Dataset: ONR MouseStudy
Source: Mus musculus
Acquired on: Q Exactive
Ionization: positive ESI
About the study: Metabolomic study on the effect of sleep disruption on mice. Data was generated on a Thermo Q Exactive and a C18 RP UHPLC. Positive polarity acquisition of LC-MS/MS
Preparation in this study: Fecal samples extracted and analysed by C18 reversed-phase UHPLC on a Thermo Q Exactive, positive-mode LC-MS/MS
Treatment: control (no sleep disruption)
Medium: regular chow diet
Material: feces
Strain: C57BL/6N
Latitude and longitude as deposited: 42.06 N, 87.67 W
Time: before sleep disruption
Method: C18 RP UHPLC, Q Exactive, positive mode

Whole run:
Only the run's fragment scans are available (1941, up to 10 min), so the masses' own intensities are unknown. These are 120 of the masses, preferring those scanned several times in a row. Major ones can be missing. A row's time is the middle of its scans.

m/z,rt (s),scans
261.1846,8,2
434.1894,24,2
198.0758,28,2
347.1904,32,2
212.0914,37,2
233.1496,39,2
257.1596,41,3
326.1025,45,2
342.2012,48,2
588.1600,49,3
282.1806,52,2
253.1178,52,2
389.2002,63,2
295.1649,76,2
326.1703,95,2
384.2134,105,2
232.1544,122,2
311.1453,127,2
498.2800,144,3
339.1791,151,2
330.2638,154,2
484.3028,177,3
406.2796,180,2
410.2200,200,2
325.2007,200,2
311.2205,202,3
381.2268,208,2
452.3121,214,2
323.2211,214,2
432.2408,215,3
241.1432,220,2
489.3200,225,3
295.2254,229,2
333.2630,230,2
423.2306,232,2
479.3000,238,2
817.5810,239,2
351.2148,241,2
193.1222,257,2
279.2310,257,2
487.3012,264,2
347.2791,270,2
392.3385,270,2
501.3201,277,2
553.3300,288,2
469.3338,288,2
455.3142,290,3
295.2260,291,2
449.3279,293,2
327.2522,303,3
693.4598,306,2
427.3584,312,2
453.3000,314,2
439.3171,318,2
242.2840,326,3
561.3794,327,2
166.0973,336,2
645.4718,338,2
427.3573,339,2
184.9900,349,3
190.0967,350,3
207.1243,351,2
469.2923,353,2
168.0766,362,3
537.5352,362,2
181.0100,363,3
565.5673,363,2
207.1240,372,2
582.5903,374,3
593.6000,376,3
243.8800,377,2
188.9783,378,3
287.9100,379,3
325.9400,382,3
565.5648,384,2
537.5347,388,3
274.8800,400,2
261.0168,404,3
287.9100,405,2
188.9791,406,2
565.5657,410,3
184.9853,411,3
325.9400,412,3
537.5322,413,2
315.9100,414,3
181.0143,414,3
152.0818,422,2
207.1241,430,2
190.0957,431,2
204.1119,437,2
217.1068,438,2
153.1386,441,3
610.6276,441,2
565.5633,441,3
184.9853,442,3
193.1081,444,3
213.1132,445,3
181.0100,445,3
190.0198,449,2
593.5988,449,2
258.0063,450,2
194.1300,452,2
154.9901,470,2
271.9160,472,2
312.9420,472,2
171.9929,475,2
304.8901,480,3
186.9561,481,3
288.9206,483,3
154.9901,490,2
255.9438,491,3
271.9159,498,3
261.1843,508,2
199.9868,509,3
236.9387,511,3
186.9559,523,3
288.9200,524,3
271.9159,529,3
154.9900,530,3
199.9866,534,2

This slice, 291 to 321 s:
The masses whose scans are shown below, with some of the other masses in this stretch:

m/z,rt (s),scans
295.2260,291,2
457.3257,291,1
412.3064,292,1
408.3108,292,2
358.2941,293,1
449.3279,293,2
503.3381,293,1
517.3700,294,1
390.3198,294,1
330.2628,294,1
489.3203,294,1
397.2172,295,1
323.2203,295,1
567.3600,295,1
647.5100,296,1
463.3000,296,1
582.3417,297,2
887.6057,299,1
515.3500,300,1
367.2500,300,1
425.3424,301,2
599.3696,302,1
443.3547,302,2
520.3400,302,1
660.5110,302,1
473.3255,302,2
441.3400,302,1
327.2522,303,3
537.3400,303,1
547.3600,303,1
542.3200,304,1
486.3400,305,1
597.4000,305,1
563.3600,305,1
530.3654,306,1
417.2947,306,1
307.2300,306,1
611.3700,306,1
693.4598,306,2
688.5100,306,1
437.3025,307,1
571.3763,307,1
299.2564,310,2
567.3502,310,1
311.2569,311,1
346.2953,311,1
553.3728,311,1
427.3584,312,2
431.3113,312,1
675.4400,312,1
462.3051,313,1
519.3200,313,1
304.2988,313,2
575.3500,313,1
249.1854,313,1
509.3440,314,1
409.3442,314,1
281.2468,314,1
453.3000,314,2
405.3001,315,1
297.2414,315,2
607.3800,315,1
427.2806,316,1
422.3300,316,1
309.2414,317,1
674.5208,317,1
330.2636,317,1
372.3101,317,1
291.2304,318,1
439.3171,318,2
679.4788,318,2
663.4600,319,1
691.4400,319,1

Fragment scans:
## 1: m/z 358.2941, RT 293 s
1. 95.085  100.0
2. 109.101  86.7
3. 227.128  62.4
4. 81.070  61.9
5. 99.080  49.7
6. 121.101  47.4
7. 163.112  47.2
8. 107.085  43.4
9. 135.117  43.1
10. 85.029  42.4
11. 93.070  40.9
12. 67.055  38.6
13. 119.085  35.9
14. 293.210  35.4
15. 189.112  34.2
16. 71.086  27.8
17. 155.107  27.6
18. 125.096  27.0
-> Ion formula probably C20H40NO4+.
Annotated peaks: m/z 189.112 C9H17O4+ (loss of C11H23N); m/z 163.112 C11H15O+; m/z 155.107 C9H15O2+; m/z 135.117 C10H15+; m/z 125.096 C8H13O+; m/z 119.085 C9H11+; m/z 109.101 C8H13+; m/z 107.085 C8H11+; m/z 99.080 C6H11O+; m/z 95.085 C7H11+; m/z 93.070 C7H9+; m/z 85.029 C4H5O2+; m/z 81.070 C6H9+; m/z 71.086 C5H11+; m/z 67.055 C5H7+

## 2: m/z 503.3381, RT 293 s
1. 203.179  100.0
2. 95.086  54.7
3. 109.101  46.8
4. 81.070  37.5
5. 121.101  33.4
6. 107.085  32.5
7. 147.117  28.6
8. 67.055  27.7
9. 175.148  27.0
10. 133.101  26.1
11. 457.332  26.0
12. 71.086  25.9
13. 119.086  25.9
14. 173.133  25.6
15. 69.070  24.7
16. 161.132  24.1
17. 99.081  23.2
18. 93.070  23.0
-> Ion C30H47O6+, likely [M+H]+ of C30H46O6; structure open.
Annotated peaks: m/z 457.332 C29H45O4+ (loss of CH2O2); m/z 203.179 C15H23+; m/z 175.148 C13H19+; m/z 173.133 C13H17+; m/z 161.132 C12H17+; m/z 147.117 C11H15+; m/z 119.086 C9H11+; m/z 109.101 C8H13+; m/z 107.085 C8H11+; m/z 99.081 C6H11O+; m/z 95.086 C7H11+; m/z 93.070 C7H9+; m/z 81.070 C6H9+; m/z 71.086 C5H11+; m/z 69.070 C5H9+; m/z 67.055 C5H7+
Chance of each structure for C30H46O6 [M+H]+: Medicagenic acid, CC1(C)CCC2(C(=O)O)CCC3(C)C(=CCC4C5(C)CC(O)C(O)C(C)(C(=O)O)C5CCC43C)C2C1 (0.14); not listed (0.86)

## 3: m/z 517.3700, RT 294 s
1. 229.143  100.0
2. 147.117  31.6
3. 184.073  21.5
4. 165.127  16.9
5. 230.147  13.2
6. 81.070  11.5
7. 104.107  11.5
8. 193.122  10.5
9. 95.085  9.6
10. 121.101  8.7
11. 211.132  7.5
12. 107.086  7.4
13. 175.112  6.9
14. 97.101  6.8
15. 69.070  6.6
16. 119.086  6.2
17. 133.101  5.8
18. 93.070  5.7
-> By mass alone: 147.117 C11H15+, 119.086 C9H11+, 107.086 C8H11+, 104.107 C5H14NO+, 97.101 C7H13+, 95.085 C7H11+, 93.070 C7H9+, 81.070 C6H9+, 69.070 C5H9+.

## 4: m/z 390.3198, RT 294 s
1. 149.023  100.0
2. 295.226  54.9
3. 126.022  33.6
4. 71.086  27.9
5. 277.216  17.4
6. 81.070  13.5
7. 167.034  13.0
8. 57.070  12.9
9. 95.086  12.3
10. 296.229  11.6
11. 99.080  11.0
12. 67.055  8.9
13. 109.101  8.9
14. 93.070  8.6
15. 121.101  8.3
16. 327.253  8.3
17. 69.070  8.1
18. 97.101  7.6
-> Ion formula C21H44NO5+; adduct and structure open. A better scan would help confirm this.

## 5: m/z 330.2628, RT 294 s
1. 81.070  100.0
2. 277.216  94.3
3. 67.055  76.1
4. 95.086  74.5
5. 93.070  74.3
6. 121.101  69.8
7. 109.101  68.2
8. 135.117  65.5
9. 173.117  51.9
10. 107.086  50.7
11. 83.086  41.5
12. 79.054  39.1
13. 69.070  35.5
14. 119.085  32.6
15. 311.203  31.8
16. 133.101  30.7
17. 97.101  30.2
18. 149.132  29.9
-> Ion C18H36NO4+, likely [M+NH4]+ of C18H32O4; structure open. A better scan would help confirm this.
Annotated peaks: m/z 277.216 C18H29O2+ (loss of 2 H2O + NH3); m/z 173.117 C9H17O3+ (loss of C9H19NO); m/z 149.132 C11H17+; m/z 135.117 C10H15+; m/z 119.085 C9H11+; m/z 109.101 C8H13+; m/z 107.086 C8H11+; m/z 97.101 C7H13+; m/z 95.086 C7H11+; m/z 93.070 C7H9+; m/z 83.086 C6H11+; m/z 81.070 C6H9+; m/z 79.054 C6H7+; m/z 69.070 C5H9+; m/z 67.055 C5H7+

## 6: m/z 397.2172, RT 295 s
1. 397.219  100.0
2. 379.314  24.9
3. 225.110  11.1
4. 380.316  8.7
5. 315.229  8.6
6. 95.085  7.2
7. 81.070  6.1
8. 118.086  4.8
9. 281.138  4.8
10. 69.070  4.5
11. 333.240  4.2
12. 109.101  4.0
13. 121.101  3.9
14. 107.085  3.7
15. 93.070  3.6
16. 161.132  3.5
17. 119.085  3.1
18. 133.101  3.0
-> By mass alone: 161.132 C12H17+, 119.085 C9H11+, 118.086 C5H12NO2+, 109.101 C8H13+, 107.085 C8H11+, 95.085 C7H11+, 93.070 C7H9+, 81.070 C6H9+, 69.070 C5H9+.

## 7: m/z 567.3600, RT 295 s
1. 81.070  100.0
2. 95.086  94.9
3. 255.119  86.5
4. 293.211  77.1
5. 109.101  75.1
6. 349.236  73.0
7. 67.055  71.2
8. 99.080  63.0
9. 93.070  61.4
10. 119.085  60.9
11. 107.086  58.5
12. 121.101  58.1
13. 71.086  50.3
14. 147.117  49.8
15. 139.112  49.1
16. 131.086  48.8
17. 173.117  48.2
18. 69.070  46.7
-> By mass alone: 147.117 C11H15+, 131.086 C10H11+, 119.085 C9H11+, 109.101 C8H13+, 107.086 C8H11+, 95.086 C7H11+, 93.070 C7H9+, 81.070 C6H9+, 71.086 C5H11+, 69.070 C5H9+, 67.055 C5H7+.

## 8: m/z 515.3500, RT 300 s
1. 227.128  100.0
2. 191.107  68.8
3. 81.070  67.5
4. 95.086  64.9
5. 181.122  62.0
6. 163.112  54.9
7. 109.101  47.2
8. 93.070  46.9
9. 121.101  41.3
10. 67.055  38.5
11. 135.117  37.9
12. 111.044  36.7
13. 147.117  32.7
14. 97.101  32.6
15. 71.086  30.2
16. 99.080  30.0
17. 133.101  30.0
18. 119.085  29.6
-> By mass alone: 147.117 C11H15+, 135.117 C10H15+, 119.085 C9H11+, 109.101 C8H13+, 97.101 C7H13+, 95.086 C7H11+, 93.070 C7H9+, 81.070 C6H9+, 71.086 C5H11+, 67.055 C5H7+. Tentative formulas, best first: C28H52O6P+, score 0.35; C27H51N2O5S+, score 0.32.

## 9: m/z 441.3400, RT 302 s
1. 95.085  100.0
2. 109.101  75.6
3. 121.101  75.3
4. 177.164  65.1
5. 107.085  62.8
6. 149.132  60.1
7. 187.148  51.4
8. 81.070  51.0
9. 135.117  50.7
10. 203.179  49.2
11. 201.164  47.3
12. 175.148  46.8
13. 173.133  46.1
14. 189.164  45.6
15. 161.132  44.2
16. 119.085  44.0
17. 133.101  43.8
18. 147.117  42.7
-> Ion formula C29H45O3+; adduct and structure open.
Annotated peaks: m/z 203.179 C15H23+; m/z 201.164 C15H21+; m/z 189.164 C14H21+; m/z 187.148 C14H19+; m/z 177.164 C13H21+; m/z 175.148 C13H19+; m/z 173.133 C13H17+; m/z 161.132 C12H17+; m/z 149.132 C11H17+; m/z 147.117 C11H15+; m/z 135.117 C10H15+; m/z 119.085 C9H11+; m/z 109.101 C8H13+; m/z 107.085 C8H11+; m/z 95.085 C7H11+; m/z 81.070 C6H9+

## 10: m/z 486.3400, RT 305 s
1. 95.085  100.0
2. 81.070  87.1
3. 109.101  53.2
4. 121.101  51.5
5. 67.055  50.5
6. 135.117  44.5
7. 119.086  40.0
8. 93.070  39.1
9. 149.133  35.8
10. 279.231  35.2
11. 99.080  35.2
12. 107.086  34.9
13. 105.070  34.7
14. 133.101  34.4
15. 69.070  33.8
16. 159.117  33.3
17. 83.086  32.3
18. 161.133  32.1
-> Ion C26H48NO7+, likely [M+NH4]+ of C26H44O7; structure open.
Annotated peaks: m/z 279.231 C18H31O2+; m/z 161.133 C12H17+; m/z 159.117 C12H15+; m/z 149.133 C11H17+; m/z 135.117 C10H15+; m/z 119.086 C9H11+; m/z 109.101 C8H13+; m/z 107.086 C8H11+; m/z 105.070 C8H9+; m/z 99.080 C6H11O+; m/z 95.085 C7H11+; m/z 93.070 C7H9+; m/z 83.086 C6H11+; m/z 81.070 C6H9+; m/z 69.070 C5H9+; m/z 67.055 C5H7+

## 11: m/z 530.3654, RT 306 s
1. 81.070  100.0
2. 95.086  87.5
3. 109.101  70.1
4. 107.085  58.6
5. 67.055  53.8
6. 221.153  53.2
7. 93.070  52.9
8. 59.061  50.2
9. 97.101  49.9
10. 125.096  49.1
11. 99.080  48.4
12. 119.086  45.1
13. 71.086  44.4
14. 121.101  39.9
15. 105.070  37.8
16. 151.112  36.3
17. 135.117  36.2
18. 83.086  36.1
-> Ion formula probably C28H52NO8+.
Annotated peaks: m/z 221.153 C14H21O2+; m/z 151.112 C10H15O+; m/z 135.117 C10H15+; m/z 125.096 C8H13O+; m/z 119.086 C9H11+; m/z 109.101 C8H13+; m/z 107.085 C8H11+; m/z 105.070 C8H9+; m/z 99.080 C6H11O+; m/z 97.101 C7H13+; m/z 95.086 C7H11+; m/z 93.070 C7H9+; m/z 83.086 C6H11+; m/z 81.070 C6H9+; m/z 71.086 C5H11+; m/z 67.055 C5H7+

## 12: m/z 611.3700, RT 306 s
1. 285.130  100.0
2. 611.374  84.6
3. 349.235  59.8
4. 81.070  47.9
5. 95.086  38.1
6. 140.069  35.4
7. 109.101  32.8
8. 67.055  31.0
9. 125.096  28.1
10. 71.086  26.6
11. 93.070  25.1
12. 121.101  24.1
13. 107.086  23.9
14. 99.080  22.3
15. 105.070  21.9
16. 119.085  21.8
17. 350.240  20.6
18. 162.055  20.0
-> By mass alone: 119.085 C9H11+, 109.101 C8H13+, 107.086 C8H11+, 105.070 C8H9+, 95.086 C7H11+, 93.070 C7H9+, 81.070 C6H9+, 71.086 C5H11+, 67.055 C5H7+.

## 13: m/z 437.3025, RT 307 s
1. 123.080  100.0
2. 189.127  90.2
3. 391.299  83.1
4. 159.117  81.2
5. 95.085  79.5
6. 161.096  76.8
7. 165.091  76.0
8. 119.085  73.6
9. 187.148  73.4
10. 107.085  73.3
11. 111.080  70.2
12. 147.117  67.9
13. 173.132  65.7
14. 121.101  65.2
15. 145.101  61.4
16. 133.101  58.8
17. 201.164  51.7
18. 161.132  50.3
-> Ion formula C29H41O3+; adduct and structure open.
Annotated peaks: m/z 391.299 C28H39O+ (loss of CH2O2); m/z 201.164 C15H21+; m/z 189.127 C13H17O+; m/z 187.148 C14H19+; m/z 173.132 C13H17+; m/z 165.091 C10H13O2+; m/z 161.132 C12H17+; m/z 161.096 C11H13O+; m/z 159.117 C12H15+; m/z 147.117 C11H15+; m/z 145.101 C11H13+; m/z 123.080 C8H11O+; m/z 119.085 C9H11+; m/z 111.080 C7H11O+; m/z 107.085 C8H11+; m/z 95.085 C7H11+

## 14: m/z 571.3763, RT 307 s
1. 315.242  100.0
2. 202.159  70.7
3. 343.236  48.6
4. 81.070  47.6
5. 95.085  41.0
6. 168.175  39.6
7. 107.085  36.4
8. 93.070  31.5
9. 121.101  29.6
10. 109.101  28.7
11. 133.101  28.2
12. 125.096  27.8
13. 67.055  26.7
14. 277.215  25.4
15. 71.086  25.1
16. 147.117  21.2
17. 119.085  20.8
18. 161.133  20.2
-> By mass alone: 168.175 C11H22N+, 161.133 C12H17+, 147.117 C11H15+, 119.085 C9H11+, 109.101 C8H13+, 107.085 C8H11+, 95.085 C7H11+, 93.070 C7H9+, 81.070 C6H9+, 71.086 C5H11+, 67.055 C5H7+.

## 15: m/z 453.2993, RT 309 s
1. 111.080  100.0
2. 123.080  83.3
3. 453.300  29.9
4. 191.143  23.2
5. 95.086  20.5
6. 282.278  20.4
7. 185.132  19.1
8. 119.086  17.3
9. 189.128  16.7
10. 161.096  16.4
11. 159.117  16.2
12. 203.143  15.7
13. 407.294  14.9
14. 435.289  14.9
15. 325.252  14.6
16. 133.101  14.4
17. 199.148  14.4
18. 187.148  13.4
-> Ion C29H41O4+, likely [M+H]+ of C29H40O4; structure open.
Annotated peaks: m/z 453.300 precursor; m/z 435.289 C29H39O3+ (loss of H2O); m/z 407.294 C28H39O2+ (loss of CH2O2); m/z 325.252 C23H33O+ (loss of C6H8O3); m/z 203.143 C14H19O+; m/z 199.148 C15H19+; m/z 191.143 C13H19O+; m/z 189.128 C13H17O+; m/z 187.148 C14H19+; m/z 185.132 C14H17+; m/z 161.096 C11H13O+; m/z 159.117 C12H15+; m/z 123.080 C8H11O+; m/z 119.086 C9H11+; m/z 111.080 C7H11O+; m/z 95.086 C7H11+

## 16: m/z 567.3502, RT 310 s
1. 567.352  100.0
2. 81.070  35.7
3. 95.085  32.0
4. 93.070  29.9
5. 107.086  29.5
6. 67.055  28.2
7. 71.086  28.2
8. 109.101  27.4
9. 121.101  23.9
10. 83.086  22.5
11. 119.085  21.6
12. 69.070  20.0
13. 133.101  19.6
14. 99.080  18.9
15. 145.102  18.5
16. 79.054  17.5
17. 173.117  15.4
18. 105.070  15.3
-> C31H51O9+ fits the precursor's mass; [M+H]+ of C31H50O9. Structure not assigned.
Annotated peaks: m/z 567.352 precursor; m/z 173.117 C9H17O3+; m/z 145.102 C11H13+; m/z 119.085 C9H11+; m/z 109.101 C8H13+; m/z 107.086 C8H11+; m/z 105.070 C8H9+; m/z 99.080 C6H11O+; m/z 95.085 C7H11+; m/z 93.070 C7H9+; m/z 83.086 C6H11+; m/z 81.070 C6H9+; m/z 79.054 C6H7+; m/z 71.086 C5H11+; m/z 69.070 C5H9+; m/z 67.055 C5H7+

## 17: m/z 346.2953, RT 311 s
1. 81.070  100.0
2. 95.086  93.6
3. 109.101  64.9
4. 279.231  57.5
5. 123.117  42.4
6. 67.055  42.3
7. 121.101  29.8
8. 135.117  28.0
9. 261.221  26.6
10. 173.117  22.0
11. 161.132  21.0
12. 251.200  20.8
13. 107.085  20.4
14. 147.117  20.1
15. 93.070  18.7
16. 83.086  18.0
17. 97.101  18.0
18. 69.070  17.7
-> Ion C19H40NO4+, likely [M+NH4]+ of C19H36O4; structure open.
Annotated peaks: m/z 279.231 C18H31O2+; m/z 261.221 C18H29O+; m/z 251.200 C16H27O2+; m/z 173.117 C9H17O3+ (loss of C10H23NO); m/z 161.132 C12H17+; m/z 147.117 C11H15+; m/z 135.117 C10H15+; m/z 123.117 C9H15+; m/z 109.101 C8H13+; m/z 107.085 C8H11+; m/z 97.101 C7H13+; m/z 95.086 C7H11+; m/z 93.070 C7H9+; m/z 83.086 C6H11+; m/z 81.070 C6H9+; m/z 69.070 C5H9+; m/z 67.055 C5H7+

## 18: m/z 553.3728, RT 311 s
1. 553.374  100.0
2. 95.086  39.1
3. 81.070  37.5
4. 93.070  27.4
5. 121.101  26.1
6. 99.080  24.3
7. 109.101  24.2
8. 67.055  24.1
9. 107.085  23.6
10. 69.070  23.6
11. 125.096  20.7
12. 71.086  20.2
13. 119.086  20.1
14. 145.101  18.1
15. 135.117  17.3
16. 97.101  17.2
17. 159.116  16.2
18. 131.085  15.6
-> Tentative formulas, best first: C31H53O8+, score 0.51. Under C31H53O8+: assigned product ions: 159.116 C12H15+, 145.101 C11H13+, 135.117 C10H15+, 131.085 C10H11+, 125.096 C8H13O+, 119.086 C9H11+, 109.101 C8H13+, 107.085 C8H11+, 99.080 C6H11O+, 97.101 C7H13+, 95.086 C7H11+, 93.070 C7H9+, 81.070 C6H9+, 71.086 C5H11+, 69.070 C5H9+, 67.055 C5H7+.

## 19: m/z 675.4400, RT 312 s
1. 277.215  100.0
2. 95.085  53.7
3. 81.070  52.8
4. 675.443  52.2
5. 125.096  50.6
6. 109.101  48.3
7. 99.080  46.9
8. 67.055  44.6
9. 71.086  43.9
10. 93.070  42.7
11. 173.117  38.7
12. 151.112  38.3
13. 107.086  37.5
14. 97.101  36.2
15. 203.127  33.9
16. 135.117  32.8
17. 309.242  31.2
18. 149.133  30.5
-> By mass alone: 149.133 C11H17+, 135.117 C10H15+, 109.101 C8H13+, 107.086 C8H11+, 97.101 C7H13+, 95.085 C7H11+, 93.070 C7H9+, 81.070 C6H9+, 71.086 C5H11+, 67.055 C5H7+.

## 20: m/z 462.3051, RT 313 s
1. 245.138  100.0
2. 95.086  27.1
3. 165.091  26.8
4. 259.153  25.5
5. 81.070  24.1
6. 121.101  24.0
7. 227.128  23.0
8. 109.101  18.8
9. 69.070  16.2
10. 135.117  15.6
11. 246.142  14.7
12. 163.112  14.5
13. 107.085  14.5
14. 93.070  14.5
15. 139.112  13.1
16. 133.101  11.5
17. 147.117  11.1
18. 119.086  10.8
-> Ion formula probably C23H44NO8+.
Annotated peaks: m/z 259.153 C13H23O5+; m/z 245.138 C12H21O5+; m/z 227.128 C12H19O4+; m/z 165.091 C10H13O2+; m/z 163.112 C11H15O+; m/z 147.117 C11H15+; m/z 139.112 C9H15O+; m/z 135.117 C10H15+; m/z 119.086 C9H11+; m/z 109.101 C8H13+; m/z 107.085 C8H11+; m/z 95.086 C7H11+; m/z 93.070 C7H9+; m/z 81.070 C6H9+; m/z 69.070 C5H9+

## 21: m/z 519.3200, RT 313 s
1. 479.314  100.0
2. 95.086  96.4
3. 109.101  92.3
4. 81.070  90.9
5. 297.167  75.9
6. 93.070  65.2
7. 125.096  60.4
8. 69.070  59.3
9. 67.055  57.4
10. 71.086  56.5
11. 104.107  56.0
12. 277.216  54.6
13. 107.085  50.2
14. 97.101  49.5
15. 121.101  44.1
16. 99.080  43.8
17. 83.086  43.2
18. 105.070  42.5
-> By mass alone: 109.101 C8H13+, 107.085 C8H11+, 105.070 C8H9+, 104.107 C5H14NO+, 97.101 C7H13+, 95.086 C7H11+, 93.070 C7H9+, 83.086 C6H11+, 81.070 C6H9+, 71.086 C5H11+, 69.070 C5H9+, 67.055 C5H7+. Often a marker: 104.107 (choline); isomers are possible. Tentative formulas, best first: C32H43N2O4+, score 0.08.

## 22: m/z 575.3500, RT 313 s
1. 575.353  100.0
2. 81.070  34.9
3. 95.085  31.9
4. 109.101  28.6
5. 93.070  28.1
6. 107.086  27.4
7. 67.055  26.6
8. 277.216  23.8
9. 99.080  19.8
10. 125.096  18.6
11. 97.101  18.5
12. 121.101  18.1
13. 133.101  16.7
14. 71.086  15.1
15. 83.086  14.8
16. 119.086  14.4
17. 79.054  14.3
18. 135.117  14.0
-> Tentative formulas, best first: C33H52O6P+, score 0.54; C40H47O3+, score 0.27. Under C33H52O6P+: fragment formulas: 277.216 C18H29O2+, 135.117 C10H15+, 125.096 C8H13O+, 119.086 C9H11+, 109.101 C8H13+, 107.086 C8H11+, 99.080 C6H11O+, 97.101 C7H13+, 95.085 C7H11+, 93.070 C7H9+, 83.086 C6H11+, 81.070 C6H9+, 79.054 C6H7+, 71.086 C5H11+, 67.055 C5H7+.

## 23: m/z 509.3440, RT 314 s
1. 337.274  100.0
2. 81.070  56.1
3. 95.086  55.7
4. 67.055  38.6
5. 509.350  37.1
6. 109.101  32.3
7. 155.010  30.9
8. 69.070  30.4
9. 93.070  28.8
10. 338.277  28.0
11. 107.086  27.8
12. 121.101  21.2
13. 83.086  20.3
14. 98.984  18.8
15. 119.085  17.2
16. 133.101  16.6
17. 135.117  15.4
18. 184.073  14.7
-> By mass alone: 135.117 C10H15+, 119.085 C9H11+, 109.101 C8H13+, 107.086 C8H11+, 95.086 C7H11+, 93.070 C7H9+, 83.086 C6H11+, 81.070 C6H9+, 69.070 C5H9+, 67.055 C5H7+. Tentative formulas, best first: C27H50NaO7+, score 0.14.

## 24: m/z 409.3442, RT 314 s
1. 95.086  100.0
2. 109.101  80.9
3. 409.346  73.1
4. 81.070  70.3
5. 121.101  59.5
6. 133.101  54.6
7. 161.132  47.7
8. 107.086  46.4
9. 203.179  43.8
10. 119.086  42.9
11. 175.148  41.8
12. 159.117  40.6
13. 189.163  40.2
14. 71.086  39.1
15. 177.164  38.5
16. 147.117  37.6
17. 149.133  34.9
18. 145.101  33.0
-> Ion formula C29H45O+; adduct and structure open.
Annotated peaks: m/z 409.346 precursor; m/z 203.179 C15H23+; m/z 189.163 C14H21+; m/z 177.164 C13H21+; m/z 175.148 C13H19+; m/z 161.132 C12H17+; m/z 159.117 C12H15+; m/z 149.133 C11H17+; m/z 147.117 C11H15+; m/z 145.101 C11H13+; m/z 119.086 C9H11+; m/z 109.101 C8H13+; m/z 107.086 C8H11+; m/z 95.086 C7H11+; m/z 81.070 C6H9+; m/z 71.086 C5H11+

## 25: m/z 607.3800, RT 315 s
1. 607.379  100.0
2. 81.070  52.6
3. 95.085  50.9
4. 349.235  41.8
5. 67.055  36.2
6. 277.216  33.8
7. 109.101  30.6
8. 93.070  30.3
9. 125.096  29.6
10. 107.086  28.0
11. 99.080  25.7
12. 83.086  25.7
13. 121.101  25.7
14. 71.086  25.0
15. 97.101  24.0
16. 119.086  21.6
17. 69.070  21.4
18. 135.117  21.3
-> Formula C34H54O9 ([M+H]+), rings plus double bonds: 8. No structure assigned.
Annotated peaks: m/z 607.379 precursor; m/z 349.235 C21H33O4+; m/z 277.216 C18H29O2+; m/z 135.117 C10H15+; m/z 125.096 C8H13O+; m/z 119.086 C9H11+; m/z 109.101 C8H13+; m/z 107.086 C8H11+; m/z 99.080 C6H11O+; m/z 97.101 C7H13+; m/z 95.085 C7H11+; m/z 93.070 C7H9+; m/z 83.086 C6H11+; m/z 81.070 C6H9+; m/z 71.086 C5H11+; m/z 69.070 C5H9+; m/z 67.055 C5H7+

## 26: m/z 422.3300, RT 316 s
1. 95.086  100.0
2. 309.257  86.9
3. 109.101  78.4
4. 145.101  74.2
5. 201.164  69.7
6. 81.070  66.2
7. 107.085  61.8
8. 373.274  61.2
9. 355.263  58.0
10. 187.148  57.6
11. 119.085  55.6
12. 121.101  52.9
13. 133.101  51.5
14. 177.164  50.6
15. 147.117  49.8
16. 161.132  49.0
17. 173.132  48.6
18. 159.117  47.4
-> Ion C25H44NO4+, likely [M+NH4]+ of C25H40O4; structure open.
Annotated peaks: m/z 373.274 C24H37O3+; m/z 355.263 C24H35O2+; m/z 309.257 C23H33+; m/z 201.164 C15H21+; m/z 187.148 C14H19+; m/z 177.164 C13H21+; m/z 173.132 C13H17+; m/z 161.132 C12H17+; m/z 159.117 C12H15+; m/z 147.117 C11H15+; m/z 145.101 C11H13+; m/z 119.085 C9H11+; m/z 109.101 C8H13+; m/z 107.085 C8H11+; m/z 95.086 C7H11+; m/z 81.070 C6H9+

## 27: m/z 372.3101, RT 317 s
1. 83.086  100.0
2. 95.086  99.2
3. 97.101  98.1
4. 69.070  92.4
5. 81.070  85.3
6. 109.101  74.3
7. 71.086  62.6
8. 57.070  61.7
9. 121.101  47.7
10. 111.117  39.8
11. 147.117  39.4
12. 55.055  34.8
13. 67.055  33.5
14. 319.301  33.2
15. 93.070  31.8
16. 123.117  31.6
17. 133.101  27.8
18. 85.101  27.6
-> Ion C21H42NO4+, likely [M+NH4]+ of C21H38O4; structure open.
Annotated peaks: m/z 147.117 C11H15+; m/z 123.117 C9H15+; m/z 111.117 C8H15+; m/z 109.101 C8H13+; m/z 97.101 C7H13+; m/z 95.086 C7H11+; m/z 93.070 C7H9+; m/z 85.101 C6H13+; m/z 83.086 C6H11+; m/z 81.070 C6H9+; m/z 71.086 C5H11+; m/z 69.070 C5H9+; m/z 67.055 C5H7+; m/z 57.070 C4H9+; m/z 55.055 C4H7+

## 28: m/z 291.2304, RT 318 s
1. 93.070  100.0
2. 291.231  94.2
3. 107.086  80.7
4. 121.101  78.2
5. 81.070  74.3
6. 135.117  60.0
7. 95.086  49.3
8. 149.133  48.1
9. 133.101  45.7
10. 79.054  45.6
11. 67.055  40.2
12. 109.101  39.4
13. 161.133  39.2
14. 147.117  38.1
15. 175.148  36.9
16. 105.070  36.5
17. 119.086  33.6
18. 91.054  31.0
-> Ion formula C19H31O2+; adduct and structure open.
Annotated peaks: m/z 291.231 precursor; m/z 175.148 C13H19+ (loss of C6H12O2); m/z 161.133 C12H17+ (loss of C7H14O2); m/z 149.133 C11H17+ (loss of C8H14O2); m/z 147.117 C11H15+ (loss of C8H16O2); m/z 135.117 C10H15+ (loss of C9H16O2); m/z 119.086 C9H11+ (loss of C10H20O2); m/z 109.101 C8H13+ (loss of C11H18O2); m/z 107.086 C8H11+ (loss of C11H20O2); m/z 105.070 C8H9+ (loss of C11H22O2); m/z 95.086 C7H11+ (loss of C12H20O2); m/z 93.070 C7H9+ (loss of C12H22O2); m/z 91.054 C7H7+; m/z 81.070 C6H9+; m/z 79.054 C6H7+; m/z 67.055 C5H7+

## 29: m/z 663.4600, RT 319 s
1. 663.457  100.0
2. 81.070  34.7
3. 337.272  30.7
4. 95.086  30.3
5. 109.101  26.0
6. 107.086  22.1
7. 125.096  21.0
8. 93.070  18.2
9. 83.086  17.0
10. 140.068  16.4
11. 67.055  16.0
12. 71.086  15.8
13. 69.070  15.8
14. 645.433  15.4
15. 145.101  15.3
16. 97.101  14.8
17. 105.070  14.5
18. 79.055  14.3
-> By mass alone: 145.101 C11H13+, 109.101 C8H13+, 107.086 C8H11+, 105.070 C8H9+, 97.101 C7H13+, 95.086 C7H11+, 93.070 C7H9+, 83.086 C6H11+, 81.070 C6H9+, 79.055 C6H7+, 71.086 C5H11+, 69.070 C5H9+, 67.055 C5H7+. Tentative formulas, best first: C42H63O6+, score 0.18. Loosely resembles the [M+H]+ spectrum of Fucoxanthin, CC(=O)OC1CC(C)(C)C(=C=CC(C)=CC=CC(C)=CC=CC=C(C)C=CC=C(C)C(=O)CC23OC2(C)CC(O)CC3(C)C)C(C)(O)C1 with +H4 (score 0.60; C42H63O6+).

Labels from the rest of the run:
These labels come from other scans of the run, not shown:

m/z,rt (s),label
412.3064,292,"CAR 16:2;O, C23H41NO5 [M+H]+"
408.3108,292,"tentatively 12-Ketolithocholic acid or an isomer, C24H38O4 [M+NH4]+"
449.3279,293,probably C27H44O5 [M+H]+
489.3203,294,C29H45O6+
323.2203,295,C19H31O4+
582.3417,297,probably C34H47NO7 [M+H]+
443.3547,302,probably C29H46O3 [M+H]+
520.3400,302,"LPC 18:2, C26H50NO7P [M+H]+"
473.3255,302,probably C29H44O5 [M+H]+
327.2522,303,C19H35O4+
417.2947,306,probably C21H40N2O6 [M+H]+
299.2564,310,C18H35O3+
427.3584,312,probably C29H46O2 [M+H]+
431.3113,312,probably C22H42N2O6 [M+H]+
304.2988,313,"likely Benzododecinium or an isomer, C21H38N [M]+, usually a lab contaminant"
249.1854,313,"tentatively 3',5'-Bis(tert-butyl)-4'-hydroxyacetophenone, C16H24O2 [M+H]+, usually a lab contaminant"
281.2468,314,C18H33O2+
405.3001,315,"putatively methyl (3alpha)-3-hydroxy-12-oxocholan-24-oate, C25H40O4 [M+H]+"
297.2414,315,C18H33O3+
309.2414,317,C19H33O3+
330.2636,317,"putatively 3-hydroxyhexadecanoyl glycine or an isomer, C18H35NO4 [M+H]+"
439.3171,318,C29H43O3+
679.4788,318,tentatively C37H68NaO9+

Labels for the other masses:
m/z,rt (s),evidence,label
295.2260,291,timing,probably [M+H-H2O]+ of the molecule that gives 330.2628 (C18H32O4)
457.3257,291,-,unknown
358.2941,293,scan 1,tentatively C20H40NO4+
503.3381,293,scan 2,probably C30H46O6 [M+H]+
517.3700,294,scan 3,unknown
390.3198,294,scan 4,probably C21H44NO5+
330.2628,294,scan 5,probably C18H32O4 [M+NH4]+
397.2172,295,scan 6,unknown
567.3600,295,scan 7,unknown
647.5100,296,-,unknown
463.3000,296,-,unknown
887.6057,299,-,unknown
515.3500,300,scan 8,unknown
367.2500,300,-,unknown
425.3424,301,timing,probably [M+H-H2O]+ of the molecule that gives 443.3547 (C29H46O3)
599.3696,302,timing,probably [M+NH4]+ of the molecule that gives 582.3417 (C34H47NO7)
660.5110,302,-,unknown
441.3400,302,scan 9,C29H45O3+
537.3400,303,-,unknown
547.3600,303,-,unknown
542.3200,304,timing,probably [M+Na]+ of the molecule that gives 520.3400 (LPC 18:2)
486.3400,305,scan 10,probably C26H44O7 [M+NH4]+
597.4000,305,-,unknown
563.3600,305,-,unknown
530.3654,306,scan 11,tentatively C28H52NO8+
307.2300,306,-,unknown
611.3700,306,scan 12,unknown
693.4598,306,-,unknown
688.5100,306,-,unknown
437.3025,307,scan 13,C29H41O3+
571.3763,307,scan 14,unknown
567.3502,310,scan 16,probably C31H50O9 [M+H]+
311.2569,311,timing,probably [M+H-H2O]+ of the molecule that gives 346.2953 (C19H36O4)
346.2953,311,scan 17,probably C19H36O4 [M+NH4]+
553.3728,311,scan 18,unknown
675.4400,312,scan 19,unknown
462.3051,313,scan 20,tentatively C23H44NO8+
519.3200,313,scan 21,unknown
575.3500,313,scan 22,unknown
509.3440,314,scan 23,unknown
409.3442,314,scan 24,C29H45O+
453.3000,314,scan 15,probably C29H40O4 [M+H]+
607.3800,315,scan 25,probably C34H54O9 [M+H]+
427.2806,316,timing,probably [M+Na]+ of the molecule that gives 405.3001 (C25H40O4)
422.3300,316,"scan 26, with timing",probably [M+NH4]+ of the molecule that gives 405.3001 (C25H40O4)
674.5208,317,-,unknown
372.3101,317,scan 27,probably C21H38O4 [M+NH4]+
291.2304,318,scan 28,C19H31O2+
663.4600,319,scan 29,unknown
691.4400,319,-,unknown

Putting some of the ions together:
- At 294 s, 2 masses probably come from one molecule, C18H32O4: 330.2628 [M+NH4]+ and 295.2260 [M+H-H2O]+.
- At 297 s, 2 masses probably come from one molecule, C34H47NO7: 582.3417 [M+H]+ and 599.3696 [M+NH4]+.
- At 302 s, 2 masses probably come from one molecule, C29H46O3: 443.3547 [M+H]+ and 425.3424 [M+H-H2O]+.
- At 302 s, 2 masses probably come from one molecule, LPC 18:2 (C26H50NO7P): 520.3400 [M+H]+ and 542.3200 [M+Na]+.
- At 311 s, 2 masses probably come from one molecule, C19H36O4: 346.2953 [M+NH4]+ and 311.2569 [M+H-H2O]+.
- At 315 s, 3 masses probably come from one molecule, putatively methyl (3alpha)-3-hydroxy-12-oxocholan-24-oate (C25H40O4): 405.3001 [M+H]+, 427.2806 [M+Na]+ and 422.3300 [M+NH4]+.